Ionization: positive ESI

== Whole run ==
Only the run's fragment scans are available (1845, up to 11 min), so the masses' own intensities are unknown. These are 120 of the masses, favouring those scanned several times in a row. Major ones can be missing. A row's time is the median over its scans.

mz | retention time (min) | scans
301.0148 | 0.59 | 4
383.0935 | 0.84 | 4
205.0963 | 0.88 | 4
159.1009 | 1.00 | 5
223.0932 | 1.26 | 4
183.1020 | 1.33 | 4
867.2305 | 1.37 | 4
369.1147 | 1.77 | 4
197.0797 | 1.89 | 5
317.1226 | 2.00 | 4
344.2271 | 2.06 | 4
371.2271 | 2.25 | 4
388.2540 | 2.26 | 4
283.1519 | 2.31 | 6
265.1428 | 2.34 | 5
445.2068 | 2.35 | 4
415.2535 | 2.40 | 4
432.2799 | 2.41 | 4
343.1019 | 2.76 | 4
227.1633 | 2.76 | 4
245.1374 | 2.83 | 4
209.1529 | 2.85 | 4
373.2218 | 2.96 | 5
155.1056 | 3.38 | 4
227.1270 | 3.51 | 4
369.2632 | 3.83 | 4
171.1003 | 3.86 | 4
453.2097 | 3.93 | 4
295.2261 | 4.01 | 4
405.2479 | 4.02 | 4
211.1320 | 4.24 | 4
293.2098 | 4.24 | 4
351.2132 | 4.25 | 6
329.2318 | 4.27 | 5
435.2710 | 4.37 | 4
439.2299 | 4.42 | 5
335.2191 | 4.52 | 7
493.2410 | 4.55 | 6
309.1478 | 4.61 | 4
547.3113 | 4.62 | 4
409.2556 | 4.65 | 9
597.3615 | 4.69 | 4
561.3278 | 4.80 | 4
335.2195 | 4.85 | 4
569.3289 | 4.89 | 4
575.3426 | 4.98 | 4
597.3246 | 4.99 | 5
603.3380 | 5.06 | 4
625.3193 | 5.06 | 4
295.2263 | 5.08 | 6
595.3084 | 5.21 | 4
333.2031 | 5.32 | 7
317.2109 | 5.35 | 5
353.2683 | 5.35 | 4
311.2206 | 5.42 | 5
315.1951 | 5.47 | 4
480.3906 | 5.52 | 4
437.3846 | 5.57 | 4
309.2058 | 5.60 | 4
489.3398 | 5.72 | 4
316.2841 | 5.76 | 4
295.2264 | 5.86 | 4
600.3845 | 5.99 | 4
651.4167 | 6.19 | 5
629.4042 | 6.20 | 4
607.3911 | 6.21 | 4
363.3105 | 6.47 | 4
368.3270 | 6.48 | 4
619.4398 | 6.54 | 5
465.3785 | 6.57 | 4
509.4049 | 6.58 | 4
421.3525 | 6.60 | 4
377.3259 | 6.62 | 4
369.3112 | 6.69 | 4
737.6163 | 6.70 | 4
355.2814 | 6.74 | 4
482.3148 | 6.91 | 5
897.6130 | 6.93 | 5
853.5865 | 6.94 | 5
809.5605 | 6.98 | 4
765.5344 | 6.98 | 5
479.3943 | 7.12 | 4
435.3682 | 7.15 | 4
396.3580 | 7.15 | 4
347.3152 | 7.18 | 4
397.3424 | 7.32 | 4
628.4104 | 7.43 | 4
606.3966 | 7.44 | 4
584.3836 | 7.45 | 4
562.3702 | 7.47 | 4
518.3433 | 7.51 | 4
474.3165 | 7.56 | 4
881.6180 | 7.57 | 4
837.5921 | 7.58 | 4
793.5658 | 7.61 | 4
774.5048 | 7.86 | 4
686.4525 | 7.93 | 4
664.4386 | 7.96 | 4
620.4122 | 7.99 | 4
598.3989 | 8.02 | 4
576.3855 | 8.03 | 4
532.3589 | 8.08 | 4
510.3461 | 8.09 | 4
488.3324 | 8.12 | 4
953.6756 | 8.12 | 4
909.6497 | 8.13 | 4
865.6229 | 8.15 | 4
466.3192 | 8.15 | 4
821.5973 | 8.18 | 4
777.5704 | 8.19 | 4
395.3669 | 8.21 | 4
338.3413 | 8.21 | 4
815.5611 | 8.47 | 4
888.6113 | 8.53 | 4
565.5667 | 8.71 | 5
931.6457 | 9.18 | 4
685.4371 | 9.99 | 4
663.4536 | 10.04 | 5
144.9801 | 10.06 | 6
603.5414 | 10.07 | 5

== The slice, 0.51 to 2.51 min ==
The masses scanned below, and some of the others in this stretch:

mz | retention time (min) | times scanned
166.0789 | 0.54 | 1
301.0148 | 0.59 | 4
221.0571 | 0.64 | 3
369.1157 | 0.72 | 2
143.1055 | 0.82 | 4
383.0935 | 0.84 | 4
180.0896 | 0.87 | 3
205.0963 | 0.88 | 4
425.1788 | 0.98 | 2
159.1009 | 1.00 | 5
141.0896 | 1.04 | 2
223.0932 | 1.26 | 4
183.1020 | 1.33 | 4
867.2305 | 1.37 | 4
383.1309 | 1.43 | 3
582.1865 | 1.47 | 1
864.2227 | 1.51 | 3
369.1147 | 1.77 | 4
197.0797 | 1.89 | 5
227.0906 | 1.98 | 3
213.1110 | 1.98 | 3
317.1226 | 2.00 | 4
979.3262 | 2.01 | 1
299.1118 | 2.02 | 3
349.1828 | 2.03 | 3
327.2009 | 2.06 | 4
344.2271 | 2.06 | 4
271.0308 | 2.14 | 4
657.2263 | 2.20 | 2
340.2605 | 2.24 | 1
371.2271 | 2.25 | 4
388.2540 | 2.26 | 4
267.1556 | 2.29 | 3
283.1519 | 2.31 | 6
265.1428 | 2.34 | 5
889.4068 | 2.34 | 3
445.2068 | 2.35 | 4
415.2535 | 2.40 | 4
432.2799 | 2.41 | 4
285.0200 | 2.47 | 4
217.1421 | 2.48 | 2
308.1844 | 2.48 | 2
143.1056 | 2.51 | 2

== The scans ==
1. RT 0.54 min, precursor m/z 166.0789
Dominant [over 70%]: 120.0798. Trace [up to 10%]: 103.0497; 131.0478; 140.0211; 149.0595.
No confident formula. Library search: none.

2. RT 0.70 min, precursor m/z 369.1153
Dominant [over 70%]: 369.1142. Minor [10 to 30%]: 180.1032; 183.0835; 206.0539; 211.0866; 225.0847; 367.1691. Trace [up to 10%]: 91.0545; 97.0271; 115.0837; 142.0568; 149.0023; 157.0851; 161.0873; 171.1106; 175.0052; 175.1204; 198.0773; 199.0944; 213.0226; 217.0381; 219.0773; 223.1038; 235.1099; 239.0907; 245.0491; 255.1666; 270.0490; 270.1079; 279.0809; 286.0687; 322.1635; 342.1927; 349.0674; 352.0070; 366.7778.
By mass alone: 157.0851 C8H13O3+, 91.0545 C7H7+. No confident formula. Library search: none.

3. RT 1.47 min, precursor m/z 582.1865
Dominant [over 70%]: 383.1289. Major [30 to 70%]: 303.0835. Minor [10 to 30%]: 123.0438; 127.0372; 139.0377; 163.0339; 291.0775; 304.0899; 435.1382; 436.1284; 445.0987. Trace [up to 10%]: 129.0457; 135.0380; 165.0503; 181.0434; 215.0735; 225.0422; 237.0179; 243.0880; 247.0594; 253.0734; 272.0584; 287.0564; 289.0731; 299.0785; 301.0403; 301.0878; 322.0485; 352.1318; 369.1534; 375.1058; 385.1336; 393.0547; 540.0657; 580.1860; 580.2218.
Mass differences fit C6H10O4 to 436.1284. By mass alone: 123.0438 C7H7O2+. No confident formula. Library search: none.

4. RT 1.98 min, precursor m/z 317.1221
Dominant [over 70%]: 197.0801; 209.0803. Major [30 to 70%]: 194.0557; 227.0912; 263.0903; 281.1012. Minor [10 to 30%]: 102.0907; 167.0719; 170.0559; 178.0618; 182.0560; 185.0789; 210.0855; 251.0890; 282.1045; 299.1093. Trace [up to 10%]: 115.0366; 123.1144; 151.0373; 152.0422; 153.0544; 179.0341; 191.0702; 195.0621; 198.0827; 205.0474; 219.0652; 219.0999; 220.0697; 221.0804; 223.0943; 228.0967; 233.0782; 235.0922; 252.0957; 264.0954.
Ion C14H21O8+, likely [M+H]+ of C14H20O8; structure open. Estimated probability 0.99.
Assigned peaks:
151.0373 = C8H7O3+ (C6H14O5 lost)
153.0544 = C8H9O3+ (C6H12O5 lost)
170.0559 = C8H10O4+•
178.0618 = C10H10O3+•
182.0560 = C9H10O4+•
191.0702 = C11H11O3+
194.0557 = C10H10O4+•
197.0801 = C10H13O4+ (C4H8O4 lost)
209.0803 = C11H13O4+ (C3H8O4 lost)
219.0652 = C12H11O4+
219.0999 = C13H15O3+
221.0804 = C12H13O4+
227.0912 = C11H15O5+ (C3H6O3 lost)
263.0903 = C14H15O5+ (3 H2O lost)
281.1012 = C14H17O6+ (2 H2O lost)

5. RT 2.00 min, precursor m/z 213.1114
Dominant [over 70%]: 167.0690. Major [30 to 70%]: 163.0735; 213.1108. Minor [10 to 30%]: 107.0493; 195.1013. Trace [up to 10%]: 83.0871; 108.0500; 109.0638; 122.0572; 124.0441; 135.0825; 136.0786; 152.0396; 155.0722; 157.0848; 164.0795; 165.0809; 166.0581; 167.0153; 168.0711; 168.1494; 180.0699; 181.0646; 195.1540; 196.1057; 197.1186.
Tentatively 4-(3-hydroxypropyl)-2,6-dimethoxyphenol, COc1cc(CCCO)cc(OC)c1O (C11H16O4, [M+H]+). Estimated probability 0.56.
Assigned peaks:
107.0493 = C7H7O+ (C4H10O3 lost)
167.0690 = C9H11O3+ (C2H6O lost)
195.1013 = C11H15O3+ (H2O lost)
213.1108 = C11H17O4+ (precursor)
Ranked candidates for C11H16O4 [M+H]+:
4-(3-hydroxypropyl)-2,6-dimethoxyphenol, COc1cc(CCCO)cc(OC)c1O, p=0.56
none of these, p=0.44

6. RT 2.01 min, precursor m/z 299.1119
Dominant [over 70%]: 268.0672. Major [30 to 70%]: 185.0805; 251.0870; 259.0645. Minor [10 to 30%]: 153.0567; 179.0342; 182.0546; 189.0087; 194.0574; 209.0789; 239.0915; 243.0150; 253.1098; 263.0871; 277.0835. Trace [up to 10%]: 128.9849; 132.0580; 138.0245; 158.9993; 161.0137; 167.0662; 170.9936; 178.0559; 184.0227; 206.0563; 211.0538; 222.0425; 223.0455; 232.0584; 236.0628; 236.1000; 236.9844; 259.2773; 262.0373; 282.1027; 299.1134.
Appears at about the same time as scan 4, and the two masses fit one molecule, C14H20O8, as [M+H]+ there and [M+H-H2O]+ here. That would make the ion C14H19O7+.

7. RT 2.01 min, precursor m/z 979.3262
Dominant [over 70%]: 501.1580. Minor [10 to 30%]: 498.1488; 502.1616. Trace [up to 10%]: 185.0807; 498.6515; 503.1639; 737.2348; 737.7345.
The ion is C40H60NaO26+. Estimated probability 0.97.
Assigned peaks:
185.0807 = C9H13O4+
737.2348 = C27H45O23+

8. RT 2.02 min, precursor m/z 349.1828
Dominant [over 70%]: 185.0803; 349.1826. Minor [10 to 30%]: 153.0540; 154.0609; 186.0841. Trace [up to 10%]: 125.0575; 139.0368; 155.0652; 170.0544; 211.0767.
Tentatively heptaethylene glycol, OCCOCCOCCOCCOCCOCCOCCO (C14H30O8, [M+Na]+). Another ion of the same compound would help confirm this. Estimated probability 0.52.
Assigned peaks:
125.0575 = C5H10NaO2+
153.0540 = C8H9O3+
154.0609 = C8H10O3+•
185.0803 = C9H13O4+
349.1826 = C14H30NaO8+ (precursor)

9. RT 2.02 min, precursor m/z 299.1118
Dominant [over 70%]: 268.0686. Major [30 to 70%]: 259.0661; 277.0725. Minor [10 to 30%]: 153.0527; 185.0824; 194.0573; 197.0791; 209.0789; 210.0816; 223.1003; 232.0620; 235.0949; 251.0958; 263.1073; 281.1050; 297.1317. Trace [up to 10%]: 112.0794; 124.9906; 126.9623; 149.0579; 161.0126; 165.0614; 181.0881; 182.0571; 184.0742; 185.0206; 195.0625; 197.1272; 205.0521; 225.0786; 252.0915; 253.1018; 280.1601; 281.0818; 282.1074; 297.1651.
Appears at about the same time as scan 4, and together they fit one molecule, C14H20O8, as [M+H]+ there and [M+H-H2O]+ here. So this ion is probably C14H19O7+.

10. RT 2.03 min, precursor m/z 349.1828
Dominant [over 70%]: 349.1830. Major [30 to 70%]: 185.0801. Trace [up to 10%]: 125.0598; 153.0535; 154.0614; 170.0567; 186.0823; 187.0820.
Likely heptaethylene glycol, OCCOCCOCCOCCOCCOCCOCCO or a close isomer (C14H30O8, [M+Na]+). Another ion of the same compound would help confirm this. Estimated probability 0.77.
Assigned peaks:
125.0598 = C7H9O2+
153.0535 = C8H9O3+
154.0614 = C8H10O3+•
185.0801 = C9H13O4+
349.1830 = C14H30NaO8+ (precursor)

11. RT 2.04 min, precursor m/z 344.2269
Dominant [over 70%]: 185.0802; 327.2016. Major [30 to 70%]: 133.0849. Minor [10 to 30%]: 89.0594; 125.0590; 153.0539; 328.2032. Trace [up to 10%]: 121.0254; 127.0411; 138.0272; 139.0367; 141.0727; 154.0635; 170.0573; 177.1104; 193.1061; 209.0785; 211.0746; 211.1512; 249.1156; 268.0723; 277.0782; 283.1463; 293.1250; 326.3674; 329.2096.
Appears at about the same time as scan 10, and together they fit one molecule, C14H30O8, as [M+Na]+ there and [M+NH4]+ here. So this ion is probably C14H34NO8+.
Assigned peaks:
89.0594 = C4H9O2+
125.0590 = C7H9O2+
133.0849 = C6H13O3+
153.0539 = C8H9O3+
185.0802 = C9H13O4+

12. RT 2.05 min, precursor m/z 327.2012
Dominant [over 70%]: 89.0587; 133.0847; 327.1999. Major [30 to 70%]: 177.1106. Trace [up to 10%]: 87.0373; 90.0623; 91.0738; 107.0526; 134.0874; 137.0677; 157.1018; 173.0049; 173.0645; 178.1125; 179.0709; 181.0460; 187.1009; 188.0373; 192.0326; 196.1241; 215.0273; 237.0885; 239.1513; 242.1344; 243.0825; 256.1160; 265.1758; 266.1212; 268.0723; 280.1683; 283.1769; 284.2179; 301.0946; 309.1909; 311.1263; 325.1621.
Appears at about the same time as scan 10, and the two masses fit one molecule, C14H30O8, as [M+Na]+ there and [M+H]+ here. Tentatively heptaethylene glycol, OCCOCCOCCOCCOCCOCCOCCO (C14H30O8, [M+H]+). This scan alone may not settle the call. Estimated probability 0.57.
Assigned peaks:
89.0587 = C4H9O2+
133.0847 = C6H13O3+ (C8H18O5 lost)
177.1106 = C8H17O4+ (C6H14O4 lost)
309.1909 = C14H29O7+ (H2O lost)
327.1999 = C14H31O8+ (precursor)
Ranked candidates for C14H30O8 [M+H]+:
heptaethylene glycol, OCCOCCOCCOCCOCCOCCOCCO, p=0.57
none of these, p=0.43

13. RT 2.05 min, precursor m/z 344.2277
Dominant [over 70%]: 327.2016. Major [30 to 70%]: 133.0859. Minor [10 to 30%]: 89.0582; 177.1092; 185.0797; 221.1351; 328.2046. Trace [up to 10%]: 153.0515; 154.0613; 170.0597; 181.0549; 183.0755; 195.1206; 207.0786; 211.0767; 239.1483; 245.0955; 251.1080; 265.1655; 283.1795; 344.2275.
Appears at about the same time as scan 10, and together they fit one molecule, C14H30O8, as [M+Na]+ there and [M+NH4]+ here. That would make the ion C14H34NO8+.

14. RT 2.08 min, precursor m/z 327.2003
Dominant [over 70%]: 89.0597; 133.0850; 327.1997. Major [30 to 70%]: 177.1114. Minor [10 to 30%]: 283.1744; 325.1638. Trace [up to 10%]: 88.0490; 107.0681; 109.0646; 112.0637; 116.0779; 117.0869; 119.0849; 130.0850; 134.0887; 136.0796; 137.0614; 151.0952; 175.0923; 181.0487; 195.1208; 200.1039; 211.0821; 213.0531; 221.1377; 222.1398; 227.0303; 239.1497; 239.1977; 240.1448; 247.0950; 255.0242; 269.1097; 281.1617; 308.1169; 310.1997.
Appears at about the same time as scan 10, and together they fit one molecule, C14H30O8, as [M+Na]+ there and [M+H]+ here. [M+H]+ of C14H30O8: heptaethylene glycol, OCCOCCOCCOCCOCCOCCOCCO. Estimated probability 0.93.
Assigned peaks:
89.0597 = C4H9O2+ (*CCOCCO)
133.0850 = C6H13O3+ (*CCOCCOCCO)
177.1114 = C8H17O4+ (*CCOCCOCCOCCO)
221.1377 = C10H21O5+ (*CCOCCOCCOCCOCCO)
283.1744 = C12H27O7+ (C2H4O lost)
327.1997 = C14H31O8+ (precursor)
Ranked candidates for C14H30O8 [M+H]+:
heptaethylene glycol, OCCOCCOCCOCCOCCOCCOCCO, p=0.93
none of these, p=0.07

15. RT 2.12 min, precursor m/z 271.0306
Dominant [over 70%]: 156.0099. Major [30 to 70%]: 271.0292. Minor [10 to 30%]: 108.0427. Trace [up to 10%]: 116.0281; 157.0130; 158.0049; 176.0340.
Putatively sulfamethizole (C9H10N4O2S2, [M+H]+): Cc1nnc(NS(=O)(=O)c2ccc(N)cc2)s1.
Assigned peaks:
108.0427 = C4H4N4+•
116.0281 = C3H6N3S+ (C6H5NO2S lost)
156.0099 = C6H6NO2S+ (*S(=O)(=O)c1ccc(N)cc1)
271.0292 = C9H11N4O2S2+ (precursor)

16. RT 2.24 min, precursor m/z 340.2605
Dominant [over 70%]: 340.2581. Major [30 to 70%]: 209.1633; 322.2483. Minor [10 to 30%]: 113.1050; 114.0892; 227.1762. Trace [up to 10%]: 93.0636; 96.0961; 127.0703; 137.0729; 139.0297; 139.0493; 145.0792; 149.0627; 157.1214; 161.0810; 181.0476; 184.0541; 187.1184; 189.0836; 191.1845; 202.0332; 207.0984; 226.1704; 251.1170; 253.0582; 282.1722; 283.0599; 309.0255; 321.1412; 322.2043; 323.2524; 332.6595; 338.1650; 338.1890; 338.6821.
Ion formula probably C18H34N3O3+. This scan alone may not settle the call.

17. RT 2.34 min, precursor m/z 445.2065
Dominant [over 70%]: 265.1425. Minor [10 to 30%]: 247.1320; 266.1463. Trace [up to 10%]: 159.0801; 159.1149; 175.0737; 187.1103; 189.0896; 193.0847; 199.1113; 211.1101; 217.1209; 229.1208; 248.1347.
Level 2: C21H32O10 | [M+H]+ | CC(C=CC1(O)C2(C)COC1(C)CC(OC1OC(CO)C(O)C(O)C1O)C2)=CC(=O)O No standard was run, so an isomer is possible.
Assigned peaks:
187.1103 = C13H15O+
193.0847 = C11H13O3+
199.1113 = C14H15O+
211.1101 = C15H15O+
217.1209 = C14H17O2+
229.1208 = C15H17O2+
247.1320 = C15H19O3+ (C6H14O7 lost)
265.1425 = C15H21O4+ (C6H12O6 lost)

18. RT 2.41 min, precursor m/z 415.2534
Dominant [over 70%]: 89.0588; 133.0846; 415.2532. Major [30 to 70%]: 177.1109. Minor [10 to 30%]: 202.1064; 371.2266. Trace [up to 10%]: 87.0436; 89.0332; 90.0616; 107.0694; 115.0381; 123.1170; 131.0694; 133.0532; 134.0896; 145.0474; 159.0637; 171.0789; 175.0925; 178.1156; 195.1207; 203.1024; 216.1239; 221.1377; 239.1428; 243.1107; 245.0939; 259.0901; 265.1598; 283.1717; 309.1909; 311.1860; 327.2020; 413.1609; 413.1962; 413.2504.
Neutral formula C18H38O10 ([M+H]+); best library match Nonaethylene glycol, SMILES C(COCCOCCOCCOCCOCCO)OCCOCCOCCO.
Assigned peaks:
87.0436 = C4H7O2+
89.0588 = C4H9O2+ (*CCOCCO)
107.0694 = C4H11O3+ (*OCCOCCO)
131.0694 = C6H11O3+
133.0846 = C6H13O3+ (*CCOCCOCCO)
177.1109 = C8H17O4+ (*CCOCCOCCOCCO)
221.1377 = C10H21O5+ (*CCOCCOCCOCCOCCO)
309.1909 = C14H29O7+ (*CCOCCOCCOCCOCCOCCOCCO)
371.2266 = C16H35O9+ (C2H4O lost)

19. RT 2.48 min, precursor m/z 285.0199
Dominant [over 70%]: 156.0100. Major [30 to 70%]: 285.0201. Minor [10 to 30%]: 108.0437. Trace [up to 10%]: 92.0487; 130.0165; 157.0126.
[M+H]+ of C10H9ClN4O2S: Sulfachloropyridazine, Nc1ccc(S(=O)(=O)Nc2ccc(Cl)nn2)cc1. Estimated probability 0.91.
Assigned peaks:
108.0437 = C6H6NO+ (C4H4ClN3OS lost)
156.0100 = C6H6NO2S+ (*S(=O)(=O)c1ccc(N)cc1)
285.0201 = C10H10ClN4O2S+ (precursor)
Ranked candidates for C10H9ClN4O2S [M+H]+:
Sulfachloropyridazine, Nc1ccc(S(=O)(=O)Nc2ccc(Cl)nn2)cc1, p=0.91
Sulfaclozine, Nc1ccc(S(=O)(=O)Nc2cncc(Cl)n2)cc1, p=0.04
none of these, p=0.05

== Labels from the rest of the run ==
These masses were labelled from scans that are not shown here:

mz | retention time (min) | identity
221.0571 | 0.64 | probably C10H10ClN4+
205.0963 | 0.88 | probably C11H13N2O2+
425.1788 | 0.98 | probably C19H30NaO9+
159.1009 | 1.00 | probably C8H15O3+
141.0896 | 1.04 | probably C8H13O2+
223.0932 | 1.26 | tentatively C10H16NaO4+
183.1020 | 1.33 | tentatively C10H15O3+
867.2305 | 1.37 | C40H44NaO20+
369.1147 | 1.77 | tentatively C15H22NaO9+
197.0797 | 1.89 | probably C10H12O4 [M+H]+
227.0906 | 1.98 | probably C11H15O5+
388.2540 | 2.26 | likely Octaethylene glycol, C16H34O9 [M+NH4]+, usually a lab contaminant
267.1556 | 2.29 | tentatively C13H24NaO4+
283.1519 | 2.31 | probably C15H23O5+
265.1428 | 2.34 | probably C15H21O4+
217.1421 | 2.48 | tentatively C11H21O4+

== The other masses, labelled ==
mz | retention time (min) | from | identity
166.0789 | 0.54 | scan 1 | unassigned
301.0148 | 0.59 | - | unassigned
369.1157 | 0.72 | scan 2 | unassigned
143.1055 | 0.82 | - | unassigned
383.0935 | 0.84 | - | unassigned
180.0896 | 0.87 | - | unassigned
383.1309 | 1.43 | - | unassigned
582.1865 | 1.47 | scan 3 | unassigned
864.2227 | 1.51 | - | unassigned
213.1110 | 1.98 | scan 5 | tentatively 4-(3-hydroxypropyl)-2,6-dimethoxyphenol, C11H16O4 [M+H]+
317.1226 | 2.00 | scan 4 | probably C14H20O8 [M+H]+
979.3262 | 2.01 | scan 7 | C40H60NaO26+
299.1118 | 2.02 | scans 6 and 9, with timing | probably [M+H-H2O]+ of the molecule that gives 317.1226 (C14H20O8)
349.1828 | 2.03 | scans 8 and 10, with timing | probably [M+Na]+ of the molecule that gives 327.2009 (heptaethylene glycol), usually a lab contaminant
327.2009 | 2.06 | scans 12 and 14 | heptaethylene glycol, C14H30O8 [M+H]+, usually a lab contaminant
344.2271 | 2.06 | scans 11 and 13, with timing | probably [M+NH4]+ of the molecule that gives 327.2009 (heptaethylene glycol), usually a lab contaminant
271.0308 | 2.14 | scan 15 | putatively sulfamethizole, C9H10N4O2S2 [M+H]+, often an added standard
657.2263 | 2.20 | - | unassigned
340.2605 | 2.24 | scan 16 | tentatively C18H34N3O3+
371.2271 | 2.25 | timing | probably [M+H]+ of the molecule that gives 388.2540 (likely Octaethylene glycol), usually a lab contaminant
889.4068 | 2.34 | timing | probably [2M+H]+ of the molecule that gives 445.2068 (C21H32O10)
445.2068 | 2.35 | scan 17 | putatively CC(C=CC1(O)C2(C)COC1(C)CC(OC1OC(CO)C(O)C(O)C1O)C2)=CC(=O)O or an isomer, C21H32O10 [M+H]+
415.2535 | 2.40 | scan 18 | putatively Nonaethylene glycol, C18H38O10 [M+H]+, usually a lab contaminant
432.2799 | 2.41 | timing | probably [M+NH4]+ of the molecule that gives 415.2535 (putatively Nonaethylene glycol), usually a lab contaminant
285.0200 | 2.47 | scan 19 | Sulfachloropyridazine, C10H9ClN4O2S [M+H]+, often an added standard
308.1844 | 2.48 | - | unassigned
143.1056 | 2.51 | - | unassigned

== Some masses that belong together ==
- At 2.00 min, 2 masses probably come from one molecule, C14H20O8: 317.1226 [M+H]+ and 299.1118 [M+H-H2O]+.
- At 2.06 min, 3 masses probably come from one molecule, heptaethylene glycol (C14H30O8), usually a lab contaminant: 327.2009 [M+H]+, 349.1828 [M+Na]+ and 344.2271 [M+NH4]+.
- At 2.26 min, 2 masses probably come from one molecule, likely Octaethylene glycol (C16H34O9), usually a lab contaminant: 388.2540 [M+NH4]+ and 371.2271 [M+H]+.
- At 2.35 min, 2 masses probably come from one molecule, putatively CC(C=CC1(O)C2(C)COC1(C)CC(OC1OC(CO)C(O)C(O)C1O)C2)=CC(=O)O or an isomer (C21H32O10): 445.2068 [M+H]+ and 889.4068 [2M+H]+.
- At 2.40 min, 2 masses probably come from one molecule, putatively Nonaethylene glycol (C18H38O10), usually a lab contaminant: 415.2535 [M+H]+ and 432.2799 [M+NH4]+.